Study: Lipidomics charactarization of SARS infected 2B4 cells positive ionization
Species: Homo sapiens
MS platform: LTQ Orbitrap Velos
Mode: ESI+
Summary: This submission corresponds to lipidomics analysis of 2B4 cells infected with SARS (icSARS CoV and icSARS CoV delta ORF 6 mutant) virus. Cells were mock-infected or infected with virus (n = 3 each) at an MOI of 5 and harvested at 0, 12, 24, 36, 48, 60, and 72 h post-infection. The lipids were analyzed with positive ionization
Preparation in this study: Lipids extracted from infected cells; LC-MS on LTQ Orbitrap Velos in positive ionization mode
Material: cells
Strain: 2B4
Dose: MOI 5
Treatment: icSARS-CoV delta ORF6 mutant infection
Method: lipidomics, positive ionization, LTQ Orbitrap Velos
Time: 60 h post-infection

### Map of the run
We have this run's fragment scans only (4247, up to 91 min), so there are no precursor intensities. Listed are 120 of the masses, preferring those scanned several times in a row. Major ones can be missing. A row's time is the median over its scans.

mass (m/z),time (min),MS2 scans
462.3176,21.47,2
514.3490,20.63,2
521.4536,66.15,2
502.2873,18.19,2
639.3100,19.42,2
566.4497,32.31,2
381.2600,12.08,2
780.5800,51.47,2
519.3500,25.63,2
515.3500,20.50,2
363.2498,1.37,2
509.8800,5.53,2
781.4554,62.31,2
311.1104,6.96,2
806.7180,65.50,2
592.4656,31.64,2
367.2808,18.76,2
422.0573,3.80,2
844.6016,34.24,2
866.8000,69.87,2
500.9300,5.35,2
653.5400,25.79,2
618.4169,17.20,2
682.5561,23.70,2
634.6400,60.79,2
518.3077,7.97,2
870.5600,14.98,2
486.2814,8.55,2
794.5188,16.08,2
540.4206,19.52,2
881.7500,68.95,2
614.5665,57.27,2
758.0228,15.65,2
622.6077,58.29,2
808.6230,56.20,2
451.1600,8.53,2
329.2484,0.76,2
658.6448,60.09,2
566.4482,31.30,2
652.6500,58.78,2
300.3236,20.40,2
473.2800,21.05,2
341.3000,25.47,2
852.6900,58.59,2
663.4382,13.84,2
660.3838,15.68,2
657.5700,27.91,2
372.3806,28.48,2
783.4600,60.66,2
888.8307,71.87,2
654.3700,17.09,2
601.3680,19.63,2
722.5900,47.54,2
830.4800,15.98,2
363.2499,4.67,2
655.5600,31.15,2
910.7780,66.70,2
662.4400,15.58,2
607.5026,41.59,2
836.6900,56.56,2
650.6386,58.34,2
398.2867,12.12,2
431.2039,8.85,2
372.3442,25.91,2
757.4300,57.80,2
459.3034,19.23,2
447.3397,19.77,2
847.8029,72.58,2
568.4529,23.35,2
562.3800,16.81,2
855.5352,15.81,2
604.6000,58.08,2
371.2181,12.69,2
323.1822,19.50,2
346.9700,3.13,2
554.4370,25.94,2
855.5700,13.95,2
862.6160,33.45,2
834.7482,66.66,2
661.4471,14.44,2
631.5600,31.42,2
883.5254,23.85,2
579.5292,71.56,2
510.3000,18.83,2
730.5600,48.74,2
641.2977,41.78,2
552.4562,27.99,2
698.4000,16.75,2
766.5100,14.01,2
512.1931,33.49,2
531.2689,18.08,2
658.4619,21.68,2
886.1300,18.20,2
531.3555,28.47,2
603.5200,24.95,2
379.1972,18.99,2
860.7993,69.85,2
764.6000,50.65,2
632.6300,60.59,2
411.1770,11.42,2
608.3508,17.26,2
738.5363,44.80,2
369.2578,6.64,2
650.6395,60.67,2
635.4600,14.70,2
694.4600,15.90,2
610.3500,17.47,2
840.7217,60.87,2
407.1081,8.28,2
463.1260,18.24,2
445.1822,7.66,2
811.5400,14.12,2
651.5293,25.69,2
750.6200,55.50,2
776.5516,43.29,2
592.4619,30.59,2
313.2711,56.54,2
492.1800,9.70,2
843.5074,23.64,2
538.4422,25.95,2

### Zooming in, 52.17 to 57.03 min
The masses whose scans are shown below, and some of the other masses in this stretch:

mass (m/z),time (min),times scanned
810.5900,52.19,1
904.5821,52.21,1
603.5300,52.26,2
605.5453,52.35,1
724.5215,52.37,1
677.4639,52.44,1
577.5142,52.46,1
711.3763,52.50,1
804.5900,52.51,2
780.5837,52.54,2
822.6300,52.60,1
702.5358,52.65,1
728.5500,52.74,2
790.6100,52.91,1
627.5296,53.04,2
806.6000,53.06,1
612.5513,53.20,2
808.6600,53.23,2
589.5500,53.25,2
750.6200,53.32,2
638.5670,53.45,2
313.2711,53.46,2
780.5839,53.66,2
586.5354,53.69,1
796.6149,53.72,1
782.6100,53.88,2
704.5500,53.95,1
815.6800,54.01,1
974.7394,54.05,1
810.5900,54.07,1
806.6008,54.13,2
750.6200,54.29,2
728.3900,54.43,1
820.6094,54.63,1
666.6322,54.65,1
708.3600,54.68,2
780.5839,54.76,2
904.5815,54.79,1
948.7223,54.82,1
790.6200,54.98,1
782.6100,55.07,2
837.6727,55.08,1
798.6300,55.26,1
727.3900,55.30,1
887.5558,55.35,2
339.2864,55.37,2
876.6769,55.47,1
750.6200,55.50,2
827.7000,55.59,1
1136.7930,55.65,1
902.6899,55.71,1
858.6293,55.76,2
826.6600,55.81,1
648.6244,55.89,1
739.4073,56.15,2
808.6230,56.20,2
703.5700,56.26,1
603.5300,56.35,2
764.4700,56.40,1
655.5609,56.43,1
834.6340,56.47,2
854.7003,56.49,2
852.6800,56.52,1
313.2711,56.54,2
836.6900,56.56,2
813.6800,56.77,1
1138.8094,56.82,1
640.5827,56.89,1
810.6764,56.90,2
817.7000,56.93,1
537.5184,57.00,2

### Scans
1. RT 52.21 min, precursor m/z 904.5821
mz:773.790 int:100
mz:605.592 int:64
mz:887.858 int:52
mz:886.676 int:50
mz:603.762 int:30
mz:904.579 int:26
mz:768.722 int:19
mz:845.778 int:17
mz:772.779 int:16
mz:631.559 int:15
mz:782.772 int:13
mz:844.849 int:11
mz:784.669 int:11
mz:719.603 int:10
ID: Tentative composition C47H87NO13P+. Some main peaks are unassigned, so the spectrum may be mixed.

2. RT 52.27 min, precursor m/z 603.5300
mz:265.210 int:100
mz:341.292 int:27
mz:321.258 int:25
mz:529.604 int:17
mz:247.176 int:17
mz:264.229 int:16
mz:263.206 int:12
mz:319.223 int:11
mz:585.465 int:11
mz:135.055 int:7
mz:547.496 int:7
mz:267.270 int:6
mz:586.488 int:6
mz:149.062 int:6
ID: Tentative composition C39H71O4+.

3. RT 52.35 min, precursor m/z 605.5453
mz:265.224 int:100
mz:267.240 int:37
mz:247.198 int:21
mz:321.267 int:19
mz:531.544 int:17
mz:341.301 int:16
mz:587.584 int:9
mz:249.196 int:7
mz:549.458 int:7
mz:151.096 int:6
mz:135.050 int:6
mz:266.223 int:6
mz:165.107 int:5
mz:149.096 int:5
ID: Tentative composition C39H73O4+. A better scan would help confirm this.

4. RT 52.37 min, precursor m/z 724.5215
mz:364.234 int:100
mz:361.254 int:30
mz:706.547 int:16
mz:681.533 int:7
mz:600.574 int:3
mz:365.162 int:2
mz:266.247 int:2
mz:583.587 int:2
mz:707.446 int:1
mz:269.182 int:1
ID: Tentative composition C41H75NO7P+. A better scan would help confirm this. (p = 0.79)

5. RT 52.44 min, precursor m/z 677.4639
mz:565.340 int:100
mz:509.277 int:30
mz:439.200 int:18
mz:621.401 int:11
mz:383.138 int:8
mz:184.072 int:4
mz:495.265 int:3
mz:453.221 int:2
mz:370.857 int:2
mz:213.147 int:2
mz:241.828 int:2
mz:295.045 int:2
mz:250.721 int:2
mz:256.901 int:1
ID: Tentative composition C43H66O4P+. (p = 0.52).
Peak formulas, by exact mass:
- 621.401 C39H58O4P+ (C4H8 lost)
- 565.340 C35H50O4P+
- 509.277 C31H42O4P+
- 439.200 C26H32O4P+
- 383.138 C22H24O4P+

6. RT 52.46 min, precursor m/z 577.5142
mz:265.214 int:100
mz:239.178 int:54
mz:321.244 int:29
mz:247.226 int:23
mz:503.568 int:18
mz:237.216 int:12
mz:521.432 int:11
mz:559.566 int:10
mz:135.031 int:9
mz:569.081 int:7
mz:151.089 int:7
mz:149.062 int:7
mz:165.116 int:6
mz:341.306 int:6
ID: Tentative composition C37H69O4+. (p = 0.66).
Peak formulas, by exact mass:
- 265.214 C17H29O2+
- 239.178 C18H23+

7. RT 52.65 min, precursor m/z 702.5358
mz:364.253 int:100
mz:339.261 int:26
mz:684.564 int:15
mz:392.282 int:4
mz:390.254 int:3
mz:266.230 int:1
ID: The ion is C39H77NO7P+. A better scan would help confirm this.

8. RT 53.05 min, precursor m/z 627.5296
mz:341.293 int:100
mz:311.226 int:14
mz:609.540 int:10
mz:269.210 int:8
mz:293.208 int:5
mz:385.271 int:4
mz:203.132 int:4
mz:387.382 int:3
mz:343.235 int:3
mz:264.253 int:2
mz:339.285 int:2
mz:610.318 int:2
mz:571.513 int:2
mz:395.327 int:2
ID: Tentative composition C41H71O4+. Some main peaks are unassigned, so the spectrum may be mixed.

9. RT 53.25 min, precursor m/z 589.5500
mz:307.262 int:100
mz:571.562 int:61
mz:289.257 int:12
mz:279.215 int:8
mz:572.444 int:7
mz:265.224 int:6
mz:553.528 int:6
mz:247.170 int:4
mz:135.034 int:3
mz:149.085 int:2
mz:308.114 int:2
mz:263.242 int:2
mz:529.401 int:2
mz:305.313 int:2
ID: The ion is C39H73O3+. A better scan would help confirm this.

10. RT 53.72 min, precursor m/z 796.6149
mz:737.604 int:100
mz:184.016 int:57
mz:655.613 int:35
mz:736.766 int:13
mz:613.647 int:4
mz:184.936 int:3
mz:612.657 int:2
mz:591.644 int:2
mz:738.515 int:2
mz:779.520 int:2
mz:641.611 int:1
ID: Tentatively the lipid PC O-38:4 (C46H86NO7P, [M+H]+). (p = 0.60).
Peak formulas, by exact mass:
- 737.604 C44H84NO5P+•

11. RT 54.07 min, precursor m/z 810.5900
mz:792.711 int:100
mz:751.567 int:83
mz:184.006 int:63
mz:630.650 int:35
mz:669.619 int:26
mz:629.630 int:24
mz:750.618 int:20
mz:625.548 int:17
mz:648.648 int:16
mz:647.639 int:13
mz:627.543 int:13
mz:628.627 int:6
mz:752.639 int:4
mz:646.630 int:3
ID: Tentative composition C46H85NO8P+. A better scan would help confirm this.

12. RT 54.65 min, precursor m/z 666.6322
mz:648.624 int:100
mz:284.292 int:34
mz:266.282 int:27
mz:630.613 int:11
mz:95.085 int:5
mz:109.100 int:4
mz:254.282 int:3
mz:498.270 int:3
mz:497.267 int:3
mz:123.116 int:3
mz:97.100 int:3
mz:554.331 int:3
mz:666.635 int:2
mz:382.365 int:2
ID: Tentatively the lipid Cer 42:1;O3 (C42H83NO4, [M+H]+). (p = 0.61).
Peak formulas, by exact mass:
- 666.635 C42H84NO4+ (precursor)
- 648.624 C42H82NO3+ (H2O lost)
- 630.613 C42H80NO2+ (2 H2O lost)
- 284.292 C18H38NO+
- 266.282 C18H36N+
- 95.085 C7H11+

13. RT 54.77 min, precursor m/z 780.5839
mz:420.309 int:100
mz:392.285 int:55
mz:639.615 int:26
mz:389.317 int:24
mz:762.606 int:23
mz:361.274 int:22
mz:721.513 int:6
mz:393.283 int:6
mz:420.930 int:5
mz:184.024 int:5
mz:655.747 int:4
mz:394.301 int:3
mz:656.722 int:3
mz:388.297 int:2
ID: Tentative composition C45H83NO7P+. (p = 0.75).
Peak formulas, by exact mass:
- 721.513 C42H74O7P+ (C3H9N lost)
- 420.309 C25H42NO4+
- 389.317 C29H41+
- 361.274 C26H35N+•

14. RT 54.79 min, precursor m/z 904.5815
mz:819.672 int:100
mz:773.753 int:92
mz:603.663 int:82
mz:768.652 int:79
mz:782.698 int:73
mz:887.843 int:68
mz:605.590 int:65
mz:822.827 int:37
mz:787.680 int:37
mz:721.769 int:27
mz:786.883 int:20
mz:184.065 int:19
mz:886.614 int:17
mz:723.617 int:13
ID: Tentative composition C47H87NO13P+. A better scan would help confirm this. Some main peaks are unassigned, so the spectrum may be mixed.

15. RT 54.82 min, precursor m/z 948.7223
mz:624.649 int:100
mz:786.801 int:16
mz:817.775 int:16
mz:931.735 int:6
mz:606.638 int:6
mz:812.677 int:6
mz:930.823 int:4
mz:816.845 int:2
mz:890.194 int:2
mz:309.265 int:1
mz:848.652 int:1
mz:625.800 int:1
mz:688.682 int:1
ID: Tentative composition C52H102NO13+. A better scan would help confirm this.

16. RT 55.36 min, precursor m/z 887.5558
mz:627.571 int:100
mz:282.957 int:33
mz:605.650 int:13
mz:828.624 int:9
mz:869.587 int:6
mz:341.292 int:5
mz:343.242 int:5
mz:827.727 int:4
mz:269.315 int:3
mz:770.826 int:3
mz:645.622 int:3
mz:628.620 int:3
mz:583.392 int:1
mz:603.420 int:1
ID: The ion is C45H85NaO13P+. A better scan would help confirm this.

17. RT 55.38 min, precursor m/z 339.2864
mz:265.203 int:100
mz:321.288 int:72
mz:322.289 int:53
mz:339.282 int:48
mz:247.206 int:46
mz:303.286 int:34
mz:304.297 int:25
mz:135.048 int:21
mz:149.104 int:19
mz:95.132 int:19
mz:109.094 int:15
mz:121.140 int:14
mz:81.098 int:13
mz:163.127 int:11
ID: The ion is C21H39O3+. A better scan would help confirm this. Some main peaks are unassigned, so the spectrum may be mixed.

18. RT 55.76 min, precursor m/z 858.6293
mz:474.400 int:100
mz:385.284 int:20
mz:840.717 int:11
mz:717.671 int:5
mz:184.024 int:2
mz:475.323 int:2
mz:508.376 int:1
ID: The ion is C51H89NO7P+. A better scan would help confirm this.

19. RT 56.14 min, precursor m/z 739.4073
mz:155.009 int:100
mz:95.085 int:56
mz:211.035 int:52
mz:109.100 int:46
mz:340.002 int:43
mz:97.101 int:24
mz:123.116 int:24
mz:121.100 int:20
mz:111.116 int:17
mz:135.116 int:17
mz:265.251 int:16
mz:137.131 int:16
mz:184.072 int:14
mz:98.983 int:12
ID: Low-mass fragments fit 137.131 C10H17+, 135.116 C10H15+, 123.116 C9H15+, 121.100 C9H13+, 111.116 C8H15+, 109.100 C8H13+, 97.101 C7H13+, 95.085 C7H11+.

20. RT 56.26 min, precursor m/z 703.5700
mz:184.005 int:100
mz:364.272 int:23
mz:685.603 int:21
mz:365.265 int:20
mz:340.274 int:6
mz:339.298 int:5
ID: Ranked ion formulas (unconfirmed): C39H80N2O6P+, score 0.32.

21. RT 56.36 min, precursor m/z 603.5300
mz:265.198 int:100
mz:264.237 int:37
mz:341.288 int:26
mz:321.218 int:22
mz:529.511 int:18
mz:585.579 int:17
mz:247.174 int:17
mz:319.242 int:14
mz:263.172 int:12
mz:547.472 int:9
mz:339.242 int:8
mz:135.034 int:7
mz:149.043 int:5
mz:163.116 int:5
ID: The ion is C39H71O4+. A better scan would help confirm this.

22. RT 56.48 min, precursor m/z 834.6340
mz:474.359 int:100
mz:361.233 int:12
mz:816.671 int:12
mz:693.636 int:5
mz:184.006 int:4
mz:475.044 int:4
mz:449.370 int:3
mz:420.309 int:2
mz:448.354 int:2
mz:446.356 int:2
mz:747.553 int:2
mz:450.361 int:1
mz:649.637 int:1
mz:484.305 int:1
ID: Tentative composition C49H89NO7P+. A better scan would help confirm this. (p = 0.90).
Peak formulas, by exact mass:
- 361.233 C22H33O4+

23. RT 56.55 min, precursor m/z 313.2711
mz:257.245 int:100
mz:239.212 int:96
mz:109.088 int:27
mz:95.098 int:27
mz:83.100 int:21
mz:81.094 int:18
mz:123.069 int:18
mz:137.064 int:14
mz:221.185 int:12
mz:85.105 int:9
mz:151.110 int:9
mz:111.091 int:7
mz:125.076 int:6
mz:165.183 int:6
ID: Tentative composition C19H37O3+. Some main peaks are unassigned, so the spectrum may be mixed.

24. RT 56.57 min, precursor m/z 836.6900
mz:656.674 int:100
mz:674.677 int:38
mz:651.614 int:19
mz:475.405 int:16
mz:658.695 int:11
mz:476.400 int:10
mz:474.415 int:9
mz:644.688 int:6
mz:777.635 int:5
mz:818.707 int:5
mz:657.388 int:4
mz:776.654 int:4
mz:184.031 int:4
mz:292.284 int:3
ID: The ion is C50H94NO8+. A better scan would help confirm this.

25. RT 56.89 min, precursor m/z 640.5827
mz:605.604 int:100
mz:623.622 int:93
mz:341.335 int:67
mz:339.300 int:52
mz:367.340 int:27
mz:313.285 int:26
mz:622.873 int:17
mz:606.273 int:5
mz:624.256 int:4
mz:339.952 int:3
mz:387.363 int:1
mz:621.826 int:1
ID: The ion is C39H78NO5+. A better scan would help confirm this. Some main peaks are unassigned, so the spectrum may be mixed.

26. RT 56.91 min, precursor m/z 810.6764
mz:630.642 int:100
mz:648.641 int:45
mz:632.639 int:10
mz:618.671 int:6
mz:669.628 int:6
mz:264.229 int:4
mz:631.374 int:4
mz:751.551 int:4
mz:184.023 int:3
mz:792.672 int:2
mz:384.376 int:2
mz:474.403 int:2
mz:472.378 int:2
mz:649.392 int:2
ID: The ion is C48H92NO8+. A better scan would help confirm this.

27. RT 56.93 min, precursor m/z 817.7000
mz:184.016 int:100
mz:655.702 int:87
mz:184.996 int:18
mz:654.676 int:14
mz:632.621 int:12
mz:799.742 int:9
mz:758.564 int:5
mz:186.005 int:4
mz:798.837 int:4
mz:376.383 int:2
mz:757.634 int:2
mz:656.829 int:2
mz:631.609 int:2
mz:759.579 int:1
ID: Tentative composition C47H96N2O6P+. The selected precursor is its M+2 isotope peak.

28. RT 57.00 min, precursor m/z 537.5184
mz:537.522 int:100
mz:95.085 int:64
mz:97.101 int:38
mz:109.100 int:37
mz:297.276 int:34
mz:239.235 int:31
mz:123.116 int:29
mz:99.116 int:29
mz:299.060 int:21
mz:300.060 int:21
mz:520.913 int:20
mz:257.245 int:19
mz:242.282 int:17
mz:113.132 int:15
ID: Low-mass fragments fit 123.116 C9H15+, 113.132 C8H17+, 109.100 C8H13+, 99.116 C7H15+, 97.101 C7H13+, 95.085 C7H11+.

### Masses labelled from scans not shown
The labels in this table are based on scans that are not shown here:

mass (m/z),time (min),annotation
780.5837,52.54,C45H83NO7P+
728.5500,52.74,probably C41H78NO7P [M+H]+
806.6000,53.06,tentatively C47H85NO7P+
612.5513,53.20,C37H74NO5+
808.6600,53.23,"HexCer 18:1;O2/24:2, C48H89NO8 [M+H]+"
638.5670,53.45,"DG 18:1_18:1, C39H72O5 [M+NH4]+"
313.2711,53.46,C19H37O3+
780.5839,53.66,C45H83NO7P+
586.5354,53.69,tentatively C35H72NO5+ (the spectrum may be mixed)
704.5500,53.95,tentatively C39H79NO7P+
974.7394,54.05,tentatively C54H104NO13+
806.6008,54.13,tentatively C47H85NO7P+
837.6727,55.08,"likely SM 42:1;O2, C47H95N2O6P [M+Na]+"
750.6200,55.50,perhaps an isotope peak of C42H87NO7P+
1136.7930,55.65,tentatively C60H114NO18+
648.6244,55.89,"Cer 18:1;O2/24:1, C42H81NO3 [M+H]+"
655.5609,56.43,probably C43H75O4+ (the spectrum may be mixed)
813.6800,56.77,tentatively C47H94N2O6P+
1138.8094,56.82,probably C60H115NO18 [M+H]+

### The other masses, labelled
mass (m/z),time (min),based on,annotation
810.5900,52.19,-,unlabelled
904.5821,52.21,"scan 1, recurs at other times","tentatively C47H87NO13P+ (the spectrum may be mixed) (perhaps background, or a peak's tail)"
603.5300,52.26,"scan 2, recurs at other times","tentatively C39H71O4+ (perhaps background, or a peak's tail)"
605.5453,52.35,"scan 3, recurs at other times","tentatively C39H73O4+ (perhaps background, or a peak's tail)"
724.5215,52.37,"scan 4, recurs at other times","tentatively C41H75NO7P+ (perhaps background, or a peak's tail)"
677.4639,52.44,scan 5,tentatively C43H66O4P+
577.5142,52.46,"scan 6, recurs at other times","tentatively C37H69O4+ (perhaps background, or a peak's tail)"
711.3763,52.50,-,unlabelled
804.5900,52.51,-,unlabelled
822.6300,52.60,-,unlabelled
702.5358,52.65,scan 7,probably C39H77NO7P+
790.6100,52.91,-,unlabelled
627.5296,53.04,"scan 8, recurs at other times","tentatively C41H71O4+ (the spectrum may be mixed) (perhaps background, or a peak's tail)"
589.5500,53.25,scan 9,probably C39H73O3+
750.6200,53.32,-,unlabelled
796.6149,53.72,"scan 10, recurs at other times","tentatively PC O-38:4, C46H86NO7P [M+H]+ (perhaps background, or a peak's tail)"
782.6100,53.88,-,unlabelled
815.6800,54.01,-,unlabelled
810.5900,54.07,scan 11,tentatively C46H85NO8P+
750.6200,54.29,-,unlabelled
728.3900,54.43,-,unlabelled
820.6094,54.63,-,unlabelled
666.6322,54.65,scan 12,"tentatively Cer 42:1;O3, C42H83NO4 [M+H]+"
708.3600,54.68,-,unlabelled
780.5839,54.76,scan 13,tentatively C45H83NO7P+
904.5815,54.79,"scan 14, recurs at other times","tentatively C47H87NO13P+ (the spectrum may be mixed) (perhaps background, or a peak's tail)"
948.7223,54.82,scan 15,tentatively C52H102NO13+
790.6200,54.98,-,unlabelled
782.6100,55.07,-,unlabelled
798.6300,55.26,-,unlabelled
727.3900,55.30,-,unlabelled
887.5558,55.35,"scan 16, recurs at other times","probably C45H85NaO13P+ (perhaps background, or a peak's tail)"
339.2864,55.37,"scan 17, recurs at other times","probably C21H39O3+ (the spectrum may be mixed) (perhaps background, or a peak's tail)"
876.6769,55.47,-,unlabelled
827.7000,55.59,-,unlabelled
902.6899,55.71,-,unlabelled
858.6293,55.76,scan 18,probably C51H89NO7P+
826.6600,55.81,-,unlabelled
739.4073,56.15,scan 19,unlabelled
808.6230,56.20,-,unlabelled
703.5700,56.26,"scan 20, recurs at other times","unlabelled (perhaps background, or a peak's tail)"
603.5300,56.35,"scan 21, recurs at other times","probably C39H71O4+ (perhaps background, or a peak's tail)"
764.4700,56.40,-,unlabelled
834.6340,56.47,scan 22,tentatively C49H89NO7P+
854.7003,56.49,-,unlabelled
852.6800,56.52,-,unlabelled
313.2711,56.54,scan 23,tentatively C19H37O3+ (the spectrum may be mixed)
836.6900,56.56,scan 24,probably C50H94NO8+
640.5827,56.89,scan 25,probably C39H78NO5+ (the spectrum may be mixed)
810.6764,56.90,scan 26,probably C48H92NO8+
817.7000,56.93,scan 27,perhaps an isotope peak of C47H96N2O6P+
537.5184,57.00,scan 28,unlabelled